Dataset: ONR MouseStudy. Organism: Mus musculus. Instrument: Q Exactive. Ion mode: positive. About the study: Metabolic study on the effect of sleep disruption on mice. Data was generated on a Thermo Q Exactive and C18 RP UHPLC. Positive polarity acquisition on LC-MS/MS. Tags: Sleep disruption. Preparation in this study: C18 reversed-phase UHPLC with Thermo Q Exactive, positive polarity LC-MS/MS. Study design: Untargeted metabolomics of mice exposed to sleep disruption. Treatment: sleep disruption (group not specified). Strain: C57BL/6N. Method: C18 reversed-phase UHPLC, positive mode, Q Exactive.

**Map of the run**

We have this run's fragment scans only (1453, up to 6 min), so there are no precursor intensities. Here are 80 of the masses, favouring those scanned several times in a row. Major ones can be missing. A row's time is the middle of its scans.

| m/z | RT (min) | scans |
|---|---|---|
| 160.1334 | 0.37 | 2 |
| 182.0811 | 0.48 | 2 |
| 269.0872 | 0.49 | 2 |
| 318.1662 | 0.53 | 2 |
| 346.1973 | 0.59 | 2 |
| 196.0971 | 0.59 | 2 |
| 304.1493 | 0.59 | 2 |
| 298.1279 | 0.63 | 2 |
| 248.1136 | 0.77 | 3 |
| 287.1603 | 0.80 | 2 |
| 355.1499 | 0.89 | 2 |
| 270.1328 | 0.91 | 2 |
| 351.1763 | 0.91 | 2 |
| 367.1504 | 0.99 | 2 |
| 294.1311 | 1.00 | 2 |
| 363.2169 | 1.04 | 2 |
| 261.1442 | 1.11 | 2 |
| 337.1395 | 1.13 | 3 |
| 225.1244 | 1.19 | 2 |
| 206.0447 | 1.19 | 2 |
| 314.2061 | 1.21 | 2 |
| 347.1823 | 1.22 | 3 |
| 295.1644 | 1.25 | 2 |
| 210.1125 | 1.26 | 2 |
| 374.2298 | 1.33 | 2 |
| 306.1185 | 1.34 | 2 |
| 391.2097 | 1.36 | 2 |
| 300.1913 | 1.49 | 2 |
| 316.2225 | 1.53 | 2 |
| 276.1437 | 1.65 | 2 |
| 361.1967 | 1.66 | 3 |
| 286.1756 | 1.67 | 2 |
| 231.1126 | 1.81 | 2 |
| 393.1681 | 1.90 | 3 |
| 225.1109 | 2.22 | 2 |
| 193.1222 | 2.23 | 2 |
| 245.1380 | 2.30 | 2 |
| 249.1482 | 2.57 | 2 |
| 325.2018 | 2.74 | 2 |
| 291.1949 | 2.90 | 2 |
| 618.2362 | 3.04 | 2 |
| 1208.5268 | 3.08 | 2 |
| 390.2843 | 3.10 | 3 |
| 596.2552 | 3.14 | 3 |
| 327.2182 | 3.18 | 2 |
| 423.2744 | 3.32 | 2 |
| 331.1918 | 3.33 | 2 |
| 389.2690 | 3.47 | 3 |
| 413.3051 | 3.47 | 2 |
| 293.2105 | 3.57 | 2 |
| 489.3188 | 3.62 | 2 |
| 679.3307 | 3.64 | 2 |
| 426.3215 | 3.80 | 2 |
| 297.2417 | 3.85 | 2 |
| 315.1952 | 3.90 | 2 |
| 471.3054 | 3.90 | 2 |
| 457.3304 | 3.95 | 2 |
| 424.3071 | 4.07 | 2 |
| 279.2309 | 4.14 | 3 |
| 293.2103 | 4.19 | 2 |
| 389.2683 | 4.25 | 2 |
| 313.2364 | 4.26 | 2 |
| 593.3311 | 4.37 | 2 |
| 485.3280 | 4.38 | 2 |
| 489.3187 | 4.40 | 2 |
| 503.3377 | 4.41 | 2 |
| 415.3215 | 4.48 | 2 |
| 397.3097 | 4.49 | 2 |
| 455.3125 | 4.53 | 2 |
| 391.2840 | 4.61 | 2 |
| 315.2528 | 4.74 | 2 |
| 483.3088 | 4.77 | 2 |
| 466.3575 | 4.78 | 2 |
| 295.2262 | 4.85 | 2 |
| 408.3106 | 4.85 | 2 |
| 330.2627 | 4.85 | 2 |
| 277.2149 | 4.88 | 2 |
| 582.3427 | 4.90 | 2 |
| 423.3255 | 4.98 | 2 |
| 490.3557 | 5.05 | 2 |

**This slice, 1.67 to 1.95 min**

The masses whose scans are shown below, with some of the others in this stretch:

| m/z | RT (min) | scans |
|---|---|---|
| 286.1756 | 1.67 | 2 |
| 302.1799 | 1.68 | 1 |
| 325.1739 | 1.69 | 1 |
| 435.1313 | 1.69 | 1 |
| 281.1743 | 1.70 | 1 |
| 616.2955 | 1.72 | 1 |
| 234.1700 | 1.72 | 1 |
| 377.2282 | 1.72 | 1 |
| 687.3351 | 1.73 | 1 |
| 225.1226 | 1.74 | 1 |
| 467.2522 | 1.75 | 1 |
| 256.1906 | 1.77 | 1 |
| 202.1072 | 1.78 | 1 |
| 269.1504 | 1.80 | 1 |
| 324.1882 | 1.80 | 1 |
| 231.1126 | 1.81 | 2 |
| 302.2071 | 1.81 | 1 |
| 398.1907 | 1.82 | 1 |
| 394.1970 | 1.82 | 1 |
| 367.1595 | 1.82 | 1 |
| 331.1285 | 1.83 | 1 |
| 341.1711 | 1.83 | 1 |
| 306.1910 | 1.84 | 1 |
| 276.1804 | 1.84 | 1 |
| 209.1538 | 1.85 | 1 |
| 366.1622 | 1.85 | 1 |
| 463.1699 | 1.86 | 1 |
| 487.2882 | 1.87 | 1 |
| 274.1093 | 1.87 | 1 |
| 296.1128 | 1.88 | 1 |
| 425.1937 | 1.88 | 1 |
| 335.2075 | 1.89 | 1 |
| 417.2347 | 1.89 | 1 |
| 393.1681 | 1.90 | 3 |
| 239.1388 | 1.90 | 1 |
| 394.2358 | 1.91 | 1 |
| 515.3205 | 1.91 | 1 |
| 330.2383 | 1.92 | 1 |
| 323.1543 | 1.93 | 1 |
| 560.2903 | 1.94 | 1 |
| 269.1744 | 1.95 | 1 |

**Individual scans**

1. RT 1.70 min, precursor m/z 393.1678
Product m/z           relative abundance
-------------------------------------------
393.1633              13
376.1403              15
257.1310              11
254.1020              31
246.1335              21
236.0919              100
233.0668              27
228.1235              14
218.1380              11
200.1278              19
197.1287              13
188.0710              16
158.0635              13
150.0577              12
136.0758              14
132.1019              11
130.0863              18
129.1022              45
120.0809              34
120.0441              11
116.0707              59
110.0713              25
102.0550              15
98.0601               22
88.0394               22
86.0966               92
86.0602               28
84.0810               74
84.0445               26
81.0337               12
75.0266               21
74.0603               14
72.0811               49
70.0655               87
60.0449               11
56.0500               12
Precursor loses NH3 to 376.1403. Low-mass fragments fit 120.0809 C8H10N+, 116.0707 C5H10NO2+, 102.0550 C4H8NO2+, 88.0394 C3H6NO2+, 86.0966 C5H12N+, 86.0602 C4H8NO+, 84.0810 C5H10N+, 84.0445 C4H6NO+, 74.0603 C3H8NO+, 72.0811 C4H10N+, 70.0655 C4H8N+, 60.0449 C2H6NO+, 56.0500 C3H6N+. Ranked ion formulas (unconfirmed): C19H25N2O7+ 0.20. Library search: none.

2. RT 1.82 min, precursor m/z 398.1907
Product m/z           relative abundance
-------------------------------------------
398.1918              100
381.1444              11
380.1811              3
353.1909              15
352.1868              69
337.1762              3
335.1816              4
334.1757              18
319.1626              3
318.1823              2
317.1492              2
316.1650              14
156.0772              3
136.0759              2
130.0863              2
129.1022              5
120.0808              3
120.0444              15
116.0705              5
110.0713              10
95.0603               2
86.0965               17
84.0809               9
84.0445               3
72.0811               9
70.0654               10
Tentative composition C18H28N3O7+. This scan alone may not settle the call.
Peak formulas, by exact mass:
- 70.0654 = C4H8N+
- 72.0811 = C4H10N+
- 84.0445 = C4H6NO+
- 84.0809 = C5H10N+
- 86.0965 = C5H12N+
- 110.0713 = C5H8N3+
- 116.0705 = C5H10NO2+
- 120.0444 = C7H6NO+
- 120.0808 = C8H10N+
- 129.1022 = C6H13N2O+
- 316.1650 = C17H22N3O3+
- 334.1757 = C17H24N3O4+ (loss of CH2O2 + H2O)
- 352.1868 = C17H26N3O5+ (loss of CH2O2)
- 380.1811 = C18H26N3O6+ (loss of H2O)
- 398.1918 = C18H28N3O7+ (precursor)

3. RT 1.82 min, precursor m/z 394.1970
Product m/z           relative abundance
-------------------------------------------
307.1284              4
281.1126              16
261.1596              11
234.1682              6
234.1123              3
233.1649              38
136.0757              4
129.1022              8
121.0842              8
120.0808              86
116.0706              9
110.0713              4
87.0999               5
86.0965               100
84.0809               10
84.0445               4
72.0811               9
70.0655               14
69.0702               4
Ion C19H28N3O6+, likely [M+H]+ of C19H27N3O6; structure open.
Peak formulas, by exact mass:
- 70.0655 = C4H8N+
- 72.0811 = C4H10N+
- 84.0809 = C5H10N+
- 86.0965 = C5H12N+
- 116.0706 = C5H10NO2+
- 120.0808 = C8H10N+
- 129.1022 = C6H13N2O+
- 233.1649 = C14H21N2O+
- 261.1596 = C15H21N2O2+
- 281.1126 = C13H17N2O5+
Ranked candidates for C19H27N3O6 [M+H]+:
- Ile-Phe-Asp, CCC(C)C(N)C(=O)NC(Cc1ccccc1)C(=O)NC(CC(=O)O)C(=O)O (24%)
- Leu-Phe-Asp, CC(C)CC(N)C(=O)NC(Cc1ccccc1)C(=O)NC(CC(=O)O)C(=O)O (5%)
- other (71%)

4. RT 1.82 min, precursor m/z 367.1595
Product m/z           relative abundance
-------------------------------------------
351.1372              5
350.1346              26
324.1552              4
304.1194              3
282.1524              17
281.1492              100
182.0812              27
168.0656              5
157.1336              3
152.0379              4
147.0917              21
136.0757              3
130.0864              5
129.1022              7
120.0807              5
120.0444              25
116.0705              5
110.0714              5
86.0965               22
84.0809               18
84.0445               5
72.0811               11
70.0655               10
Tentative composition C16H23N4O6+. This scan alone may not settle the call.
Peak formulas, by exact mass:
- 70.0655 = C4H8N+
- 72.0811 = C4H10N+
- 84.0445 = C4H6NO+
- 84.0809 = C5H10N+
- 86.0965 = C5H12N+
- 110.0714 = C5H8N3+
- 116.0705 = C5H10NO2+
- 120.0444 = C7H6NO+
- 120.0807 = C8H10N+
- 129.1022 = C6H13N2O+
- 130.0864 = C6H12NO2+
- 147.0917 = C9H11N2+
- 168.0656 = C8H10NO3+
- 182.0812 = C9H12NO3+
- 281.1492 = C14H21N2O4+ (loss of C2H2N2O2)
- 350.1346 = C16H20N3O6+ (loss of NH3)

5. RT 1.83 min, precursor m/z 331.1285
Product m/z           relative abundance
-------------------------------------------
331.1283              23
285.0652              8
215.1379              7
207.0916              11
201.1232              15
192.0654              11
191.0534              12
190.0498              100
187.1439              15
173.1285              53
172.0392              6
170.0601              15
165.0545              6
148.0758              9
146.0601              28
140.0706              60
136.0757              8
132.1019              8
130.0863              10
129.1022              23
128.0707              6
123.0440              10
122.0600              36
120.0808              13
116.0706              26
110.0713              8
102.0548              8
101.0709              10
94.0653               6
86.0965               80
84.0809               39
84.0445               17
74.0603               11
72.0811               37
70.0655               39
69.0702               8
Ranked ion formulas (unconfirmed): C17H19N2O5+ 0.79. If right, neutral C17H18N2O5, [M+H]+. Under C17H19N2O5+: assigned product ions: 207.0916 C14H11N2+, 192.0654 C10H10NO3+, 190.0498 C10H8NO3+, 172.0392 C10H6NO2+, 170.0601 C11H8NO+, 165.0545 C9H9O3+, 148.0758 C9H10NO+, 146.0601 C9H8NO+, 140.0706 C7H10NO2+, 136.0757 C8H10NO+, 130.0863 C6H12NO2+, 129.1022 C6H13N2O+, 128.0707 C6H10NO2+, 123.0440 C7H7O2+, 122.0600 C7H8NO+, 120.0808 C8H10N+, 116.0706 C5H10NO2+, 102.0548 C4H8NO2+, 101.0709 C4H9N2O+, 94.0653 C6H8N+, 86.0965 C5H12N+, 84.0809 C5H10N+, 84.0445 C4H6NO+, 74.0603 C3H8NO+, 72.0811 C4H10N+, 70.0655 C4H8N+, 69.0702 C5H9+. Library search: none.

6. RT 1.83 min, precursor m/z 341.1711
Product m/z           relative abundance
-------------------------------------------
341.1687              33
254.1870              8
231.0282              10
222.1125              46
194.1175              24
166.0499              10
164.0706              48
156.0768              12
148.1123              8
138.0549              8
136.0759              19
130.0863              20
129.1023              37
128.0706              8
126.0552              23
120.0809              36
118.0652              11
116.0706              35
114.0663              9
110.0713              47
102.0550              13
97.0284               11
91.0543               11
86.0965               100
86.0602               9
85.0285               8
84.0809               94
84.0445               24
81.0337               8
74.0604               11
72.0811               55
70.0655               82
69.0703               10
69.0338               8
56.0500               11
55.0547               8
Ion C16H25N2O6+, likely [M+H]+ of C16H24N2O6; structure open.
Peak formulas, by exact mass:
- 55.0547 = C4H7+
- 56.0500 = C3H6N+
- 69.0338 = C4H5O+
- 69.0703 = C5H9+
- 70.0655 = C4H8N+
- 72.0811 = C4H10N+
- 74.0604 = C3H8NO+
- 81.0337 = C5H5O+
- 84.0445 = C4H6NO+
- 84.0809 = C5H10N+
- 85.0285 = C4H5O2+
- 86.0602 = C4H8NO+
- 86.0965 = C5H12N+
- 91.0543 = C7H7+
- 97.0284 = C5H5O2+
- 102.0550 = C4H8NO2+
- 116.0706 = C5H10NO2+
- 118.0652 = C8H8N+
- 120.0809 = C8H10N+
- 126.0552 = C6H8NO2+
- 128.0706 = C6H10NO2+
- 129.1023 = C6H13N2O+
- 130.0863 = C6H12NO2+
- 136.0759 = C8H10NO+
- 138.0549 = C7H8NO2+
- 148.1123 = C10H14N+
- 164.0706 = C9H10NO2+
- 166.0499 = C8H8NO3+
- 194.1175 = C11H16NO2+
- 222.1125 = C12H16NO3+
- 341.1687 = C16H25N2O6+ (precursor)
Ranked candidates for C16H24N2O6 [M+H]+:
- Miridesap, O=C(O)C1CCCN1C(=O)CCCCC(=O)N1CCCC1C(=O)O (11%)
- other (89%)

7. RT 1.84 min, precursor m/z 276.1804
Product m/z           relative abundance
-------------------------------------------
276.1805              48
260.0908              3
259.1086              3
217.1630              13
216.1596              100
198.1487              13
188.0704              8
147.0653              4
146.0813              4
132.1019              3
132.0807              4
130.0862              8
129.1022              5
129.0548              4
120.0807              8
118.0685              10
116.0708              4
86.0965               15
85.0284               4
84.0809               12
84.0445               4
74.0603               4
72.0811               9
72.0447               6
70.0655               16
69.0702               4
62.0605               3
Ion C13H26NO5+, likely [M+H]+ of C13H25NO5; structure open.
Peak formulas, by exact mass:
- 70.0655 = C4H8N+
- 72.0447 = C3H6NO+
- 72.0811 = C4H10N+
- 74.0603 = C3H8NO+
- 84.0445 = C4H6NO+
- 84.0809 = C5H10N+
- 86.0965 = C5H12N+
- 116.0708 = C5H10NO2+
- 120.0807 = C8H10N+
- 130.0862 = C6H12NO2+
- 198.1487 = C11H20NO2+ (loss of C2H6O3)
- 216.1596 = C11H22NO3+ (loss of C2H4O2)
- 276.1805 = C13H26NO5+ (precursor)

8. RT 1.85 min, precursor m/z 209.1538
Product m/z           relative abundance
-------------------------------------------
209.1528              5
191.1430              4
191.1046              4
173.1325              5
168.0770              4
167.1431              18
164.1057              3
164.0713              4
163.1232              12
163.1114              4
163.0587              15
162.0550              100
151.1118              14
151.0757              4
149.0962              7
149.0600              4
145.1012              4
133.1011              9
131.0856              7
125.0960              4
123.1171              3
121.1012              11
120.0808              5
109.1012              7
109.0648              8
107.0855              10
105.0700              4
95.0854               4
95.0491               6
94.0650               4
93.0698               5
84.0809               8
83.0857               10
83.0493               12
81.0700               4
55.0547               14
Ion C13H21O2+, likely [M+H]+ of C13H20O2; structure open.

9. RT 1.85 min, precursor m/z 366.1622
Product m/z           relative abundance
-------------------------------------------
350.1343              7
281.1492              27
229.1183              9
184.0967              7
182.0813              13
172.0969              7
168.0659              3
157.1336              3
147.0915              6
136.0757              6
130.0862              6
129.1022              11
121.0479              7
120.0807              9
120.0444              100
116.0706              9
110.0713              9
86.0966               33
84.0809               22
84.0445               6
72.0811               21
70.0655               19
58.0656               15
Tentative composition C17H24N3O6+.
Peak formulas, by exact mass:
- 58.0656 = C3H8N+
- 70.0655 = C4H8N+
- 72.0811 = C4H10N+
- 84.0445 = C4H6NO+
- 84.0809 = C5H10N+
- 86.0966 = C5H12N+
- 110.0713 = C5H8N3+
- 116.0706 = C5H10NO2+
- 120.0444 = C7H6NO+
- 120.0807 = C8H10N+
- 129.1022 = C6H13N2O+
- 130.0862 = C6H12NO2+
- 136.0757 = C8H10NO+
- 147.0915 = C9H11N2+
- 172.0969 = C8H14NO3+
- 182.0813 = C9H12NO3+
- 184.0967 = C9H14NO3+
- 229.1183 = C10H17N2O4+
- 281.1492 = C14H21N2O4+ (loss of C3H3NO2)
- 350.1343 = C16H20N3O6+ (loss of CH4)

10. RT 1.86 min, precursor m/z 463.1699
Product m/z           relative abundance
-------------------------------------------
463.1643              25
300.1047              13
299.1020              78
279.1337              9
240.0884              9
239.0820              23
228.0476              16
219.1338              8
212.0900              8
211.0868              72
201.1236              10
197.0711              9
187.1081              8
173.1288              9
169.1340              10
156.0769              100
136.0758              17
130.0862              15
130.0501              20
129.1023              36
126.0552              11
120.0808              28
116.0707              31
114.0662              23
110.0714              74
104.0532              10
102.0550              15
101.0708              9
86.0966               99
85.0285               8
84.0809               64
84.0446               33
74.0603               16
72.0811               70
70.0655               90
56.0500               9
Reads as metal adduct ion.

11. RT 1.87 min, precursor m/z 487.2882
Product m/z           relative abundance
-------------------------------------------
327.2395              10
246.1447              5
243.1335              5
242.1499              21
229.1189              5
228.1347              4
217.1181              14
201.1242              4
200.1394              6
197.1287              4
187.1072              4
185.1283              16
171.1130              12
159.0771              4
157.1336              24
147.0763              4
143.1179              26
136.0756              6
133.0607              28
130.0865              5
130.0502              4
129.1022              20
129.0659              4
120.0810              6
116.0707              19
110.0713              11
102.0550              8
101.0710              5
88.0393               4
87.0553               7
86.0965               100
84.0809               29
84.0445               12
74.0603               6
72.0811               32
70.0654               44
Ion C21H39N6O7+, likely [M+H]+ of C21H38N6O7; structure open. Likely class: Polypeptides. This scan alone may not settle the call.
Peak formulas, by exact mass:
- 70.0654 = C4H8N+
- 72.0811 = C4H10N+
- 74.0603 = C3H8NO+
- 84.0445 = C4H6NO+
- 84.0809 = C5H10N+
- 86.0965 = C5H12N+
- 87.0553 = C3H7N2O+
- 101.0710 = C4H9N2O+
- 102.0550 = C4H8NO2+
- 110.0713 = C5H8N3+
- 116.0707 = C5H10NO2+
- 120.0810 = C8H10N+
- 129.1022 = C6H13N2O+
- 130.0502 = C5H8NO3+
- 130.0865 = C6H12NO2+
- 133.0607 = C4H9N2O3+
- 136.0756 = C8H10NO+
- 143.1179 = C7H15N2O+
- 147.0763 = C5H11N2O3+
- 157.1336 = C8H17N2O+
- 171.1130 = C8H15N2O2+
- 185.1283 = C9H17N2O2+
- 187.1072 = C8H15N2O3+
- 200.1394 = C9H18N3O2+
- 228.1347 = C10H18N3O3+
- 242.1499 = C11H20N3O3+
- 243.1335 = C11H19N2O4+
- 246.1447 = C10H20N3O4+
- 327.2395 = C16H31N4O3+

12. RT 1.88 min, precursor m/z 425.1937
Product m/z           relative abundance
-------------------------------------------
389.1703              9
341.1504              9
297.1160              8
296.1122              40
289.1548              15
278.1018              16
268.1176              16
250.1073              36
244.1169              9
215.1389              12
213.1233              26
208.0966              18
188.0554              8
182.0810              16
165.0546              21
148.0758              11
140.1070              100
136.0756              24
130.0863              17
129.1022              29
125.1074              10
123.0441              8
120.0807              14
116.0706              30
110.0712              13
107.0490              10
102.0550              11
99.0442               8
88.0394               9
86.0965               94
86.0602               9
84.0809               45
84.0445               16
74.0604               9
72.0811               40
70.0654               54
Tentative composition C20H29N2O8+. This scan alone may not settle the call.
Peak formulas, by exact mass:
- 70.0654 = C4H8N+
- 72.0811 = C4H10N+
- 74.0604 = C3H8NO+
- 84.0445 = C4H6NO+
- 84.0809 = C5H10N+
- 86.0602 = C4H8NO+
- 86.0965 = C5H12N+
- 88.0394 = C3H6NO2+
- 99.0442 = C5H7O2+
- 102.0550 = C4H8NO2+
- 107.0490 = C7H7O+
- 116.0706 = C5H10NO2+
- 120.0807 = C8H10N+
- 123.0441 = C7H7O2+
- 125.1074 = C7H13N2+
- 129.1022 = C6H13N2O+
- 130.0863 = C6H12NO2+
- 136.0756 = C8H10NO+
- 140.1070 = C8H14NO+
- 148.0758 = C9H10NO+
- 165.0546 = C9H9O3+
- 182.0810 = C9H12NO3+
- 188.0554 = C7H10NO5+
- 208.0966 = C11H14NO3+
- 213.1233 = C10H17N2O3+
- 215.1389 = C10H19N2O3+
- 244.1169 = C11H18NO5+
- 250.1073 = C13H16NO4+
- 268.1176 = C13H18NO5+
- 278.1018 = C14H16NO5+
- 289.1548 = C16H21N2O3+
- 296.1122 = C14H18NO6+
- 341.1504 = C19H21N2O4+
- 389.1703 = C20H25N2O6+ (loss of 2 H2O)
Ranked candidates for C20H28N2O8 [M+H]+:
- O=C(CNC(Cc1ccccc1)C(=O)N1CCCC1C(=O)O)C(O)C(O)C(O)CO (in silico) (8%)
- O=C(O)C1CCCN1C(=O)C(Cc1ccccc1)NCC1(O)OC(CO)C(O)C1O (in silico) (3%)
- other (89%)

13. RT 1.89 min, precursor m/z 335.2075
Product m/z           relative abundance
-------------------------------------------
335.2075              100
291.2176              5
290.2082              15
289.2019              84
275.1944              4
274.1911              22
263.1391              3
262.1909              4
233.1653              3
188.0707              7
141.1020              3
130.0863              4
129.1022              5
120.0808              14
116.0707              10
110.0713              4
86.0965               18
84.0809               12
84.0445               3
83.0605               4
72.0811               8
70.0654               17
Tentative composition C17H27N4O3+. This scan alone may not settle the call.
Peak formulas, by exact mass:
- 70.0654 = C4H8N+
- 72.0811 = C4H10N+
- 83.0605 = C4H7N2+
- 84.0809 = C5H10N+
- 86.0965 = C5H12N+
- 110.0713 = C5H8N3+
- 116.0707 = C5H10NO2+
- 120.0808 = C8H10N+
- 129.1022 = C6H13N2O+
- 130.0863 = C6H12NO2+
- 188.0707 = C11H10NO2+
- 262.1909 = C15H24N3O+ (loss of C2H3NO2)
- 274.1911 = C16H24N3O+ (loss of CH3NO2)
- 289.2019 = C16H25N4O+ (loss of CH2O2)
- 291.2176 = C16H27N4O+ (loss of CO2)
- 335.2075 = C17H27N4O3+ (precursor)

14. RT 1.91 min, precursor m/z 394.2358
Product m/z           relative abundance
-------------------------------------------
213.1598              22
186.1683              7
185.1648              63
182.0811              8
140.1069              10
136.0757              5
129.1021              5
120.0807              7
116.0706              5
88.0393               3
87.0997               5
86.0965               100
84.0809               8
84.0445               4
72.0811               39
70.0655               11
Ion C20H32N3O5+, likely [M+H]+ of C20H31N3O5; structure open. Likely class: Polypeptides.
Peak formulas, by exact mass:
- 70.0655 = C4H8N+
- 72.0811 = C4H10N+
- 84.0445 = C4H6NO+
- 84.0809 = C5H10N+
- 86.0965 = C5H12N+
- 116.0706 = C5H10NO2+
- 120.0807 = C8H10N+
- 129.1021 = C6H13N2O+
- 136.0757 = C8H10NO+
- 140.1069 = C8H14NO+
- 182.0811 = C9H12NO3+
- 185.1648 = C10H21N2O+
- 213.1598 = C11H21N2O2+
Ranked candidates for C20H31N3O5 [M+H]+:
- Ile-Val-Tyr, CCC(C)C(N)C(=O)NC(C(=O)NC(Cc1ccc(O)cc1)C(=O)O)C(C)C (6%)
- Val-Ile-Tyr, CCC(C)C(NC(=O)C(N)C(C)C)C(=O)NC(Cc1ccc(O)cc1)C(=O)O (5%)
- other (89%)

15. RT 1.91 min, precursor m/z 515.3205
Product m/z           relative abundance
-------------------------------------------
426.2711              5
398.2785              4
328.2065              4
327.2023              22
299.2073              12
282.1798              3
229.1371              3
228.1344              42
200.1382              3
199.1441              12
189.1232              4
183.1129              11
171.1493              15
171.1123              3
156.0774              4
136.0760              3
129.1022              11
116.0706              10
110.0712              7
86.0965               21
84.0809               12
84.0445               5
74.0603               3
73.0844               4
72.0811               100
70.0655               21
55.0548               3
Ion C23H43N6O7+, likely [M+H]+ of C23H42N6O7; structure open. This scan alone may not settle the call.
Peak formulas, by exact mass:
- 70.0655 = C4H8N+
- 72.0811 = C4H10N+
- 84.0445 = C4H6NO+
- 84.0809 = C5H10N+
- 86.0965 = C5H12N+
- 110.0712 = C5H8N3+
- 116.0706 = C5H10NO2+
- 129.1022 = C6H13N2O+
- 171.1493 = C9H19N2O+
- 183.1129 = C9H15N2O2+
- 189.1232 = C8H17N2O3+
- 199.1441 = C10H19N2O2+
- 228.1344 = C10H18N3O3+
- 299.2073 = C14H27N4O3+
- 327.2023 = C15H27N4O4+
- 426.2711 = C20H36N5O5+ (loss of C3H7NO2)

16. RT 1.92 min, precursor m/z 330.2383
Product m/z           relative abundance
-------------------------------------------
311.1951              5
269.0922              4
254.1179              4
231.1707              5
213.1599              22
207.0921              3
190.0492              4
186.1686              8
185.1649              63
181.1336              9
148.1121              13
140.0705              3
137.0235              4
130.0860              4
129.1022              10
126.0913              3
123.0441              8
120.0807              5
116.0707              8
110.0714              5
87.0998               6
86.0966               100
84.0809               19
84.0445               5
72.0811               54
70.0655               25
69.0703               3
Ion C16H32N3O4+, likely [M+H]+ of C16H31N3O4; structure open.
Peak formulas, by exact mass:
- 70.0655 = C4H8N+
- 72.0811 = C4H10N+
- 84.0445 = C4H6NO+
- 84.0809 = C5H10N+
- 86.0966 = C5H12N+
- 110.0714 = C5H8N3+
- 116.0707 = C5H10NO2+
- 120.0807 = C8H10N+
- 123.0441 = C7H7O2+
- 129.1022 = C6H13N2O+
- 130.0860 = C6H12NO2+
- 148.1121 = C10H14N+
- 181.1336 = C10H17N2O+
- 185.1649 = C10H21N2O+
- 213.1599 = C11H21N2O2+
- 231.1707 = C11H23N2O3+ (loss of C5H9NO)
Ranked candidates for C16H31N3O4 [M+H]+:
- Leu-Val-Val, CC(C)CC(N)C(=O)NC(C(=O)NC(C(=O)O)C(C)C)C(C)C (11%)
- Ile-Val-Val, CCC(C)C(N)C(=O)NC(C(=O)NC(C(=O)O)C(C)C)C(C)C (5%)
- Val-Ile-Val, CCC(C)C(NC(=O)C(N)C(C)C)C(=O)NC(C(=O)O)C(C)C (5%)
- Val-Leu-Val, CC(C)CC(NC(=O)C(N)C(C)C)C(=O)NC(C(=O)O)C(C)C (3%)
- other (76%)

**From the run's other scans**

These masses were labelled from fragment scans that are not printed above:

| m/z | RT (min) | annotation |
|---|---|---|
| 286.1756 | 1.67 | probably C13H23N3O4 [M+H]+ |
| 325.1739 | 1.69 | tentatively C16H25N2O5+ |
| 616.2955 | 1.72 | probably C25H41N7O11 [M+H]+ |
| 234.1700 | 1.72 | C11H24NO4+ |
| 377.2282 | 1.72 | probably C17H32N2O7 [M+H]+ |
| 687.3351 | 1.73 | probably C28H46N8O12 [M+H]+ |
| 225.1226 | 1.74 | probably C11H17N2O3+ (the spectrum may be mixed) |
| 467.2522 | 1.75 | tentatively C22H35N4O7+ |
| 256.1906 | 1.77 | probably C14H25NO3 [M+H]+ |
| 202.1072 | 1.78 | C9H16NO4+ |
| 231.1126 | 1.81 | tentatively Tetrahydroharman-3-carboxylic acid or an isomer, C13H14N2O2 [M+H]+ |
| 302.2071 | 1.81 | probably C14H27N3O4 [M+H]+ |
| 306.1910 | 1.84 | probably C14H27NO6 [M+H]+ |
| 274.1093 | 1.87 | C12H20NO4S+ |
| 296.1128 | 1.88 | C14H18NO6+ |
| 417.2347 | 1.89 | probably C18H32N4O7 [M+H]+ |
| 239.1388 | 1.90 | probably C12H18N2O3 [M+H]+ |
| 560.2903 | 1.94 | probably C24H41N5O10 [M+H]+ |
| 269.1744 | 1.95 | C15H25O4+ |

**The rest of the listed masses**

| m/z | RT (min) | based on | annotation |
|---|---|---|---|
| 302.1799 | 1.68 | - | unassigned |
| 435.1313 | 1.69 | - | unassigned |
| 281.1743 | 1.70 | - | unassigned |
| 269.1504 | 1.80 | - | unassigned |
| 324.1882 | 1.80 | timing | probably [M+Na]+ of the molecule that gives 302.2071 (C14H27N3O4) |
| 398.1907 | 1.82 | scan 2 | tentatively C18H28N3O7+ |
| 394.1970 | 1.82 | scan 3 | probably C19H27N3O6 [M+H]+ |
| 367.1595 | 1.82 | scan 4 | tentatively C16H23N4O6+ |
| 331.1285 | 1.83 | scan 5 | unassigned |
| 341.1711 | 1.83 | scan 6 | probably C16H24N2O6 [M+H]+ |
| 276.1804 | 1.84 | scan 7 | probably C13H25NO5 [M+H]+ |
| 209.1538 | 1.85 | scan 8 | probably C13H20O2 [M+H]+ |
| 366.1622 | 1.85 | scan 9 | tentatively C17H24N3O6+ |
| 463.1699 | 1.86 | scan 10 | probably a metal adduct ion |
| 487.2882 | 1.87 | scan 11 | probably C21H38N6O7 [M+H]+ |
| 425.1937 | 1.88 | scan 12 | tentatively C20H29N2O8+ |
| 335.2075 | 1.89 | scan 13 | tentatively C17H27N4O3+ |
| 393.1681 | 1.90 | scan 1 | unassigned |
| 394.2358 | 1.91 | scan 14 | probably C20H31N3O5 [M+H]+ |
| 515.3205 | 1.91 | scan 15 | probably C23H42N6O7 [M+H]+ |
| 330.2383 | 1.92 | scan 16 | probably C16H31N3O4 [M+H]+ |
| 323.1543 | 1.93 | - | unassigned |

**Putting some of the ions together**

- At 1.81 min, 2 masses probably come from one molecule, C14H27N3O4: 302.2071 [M+H]+ and 324.1882 [M+Na]+.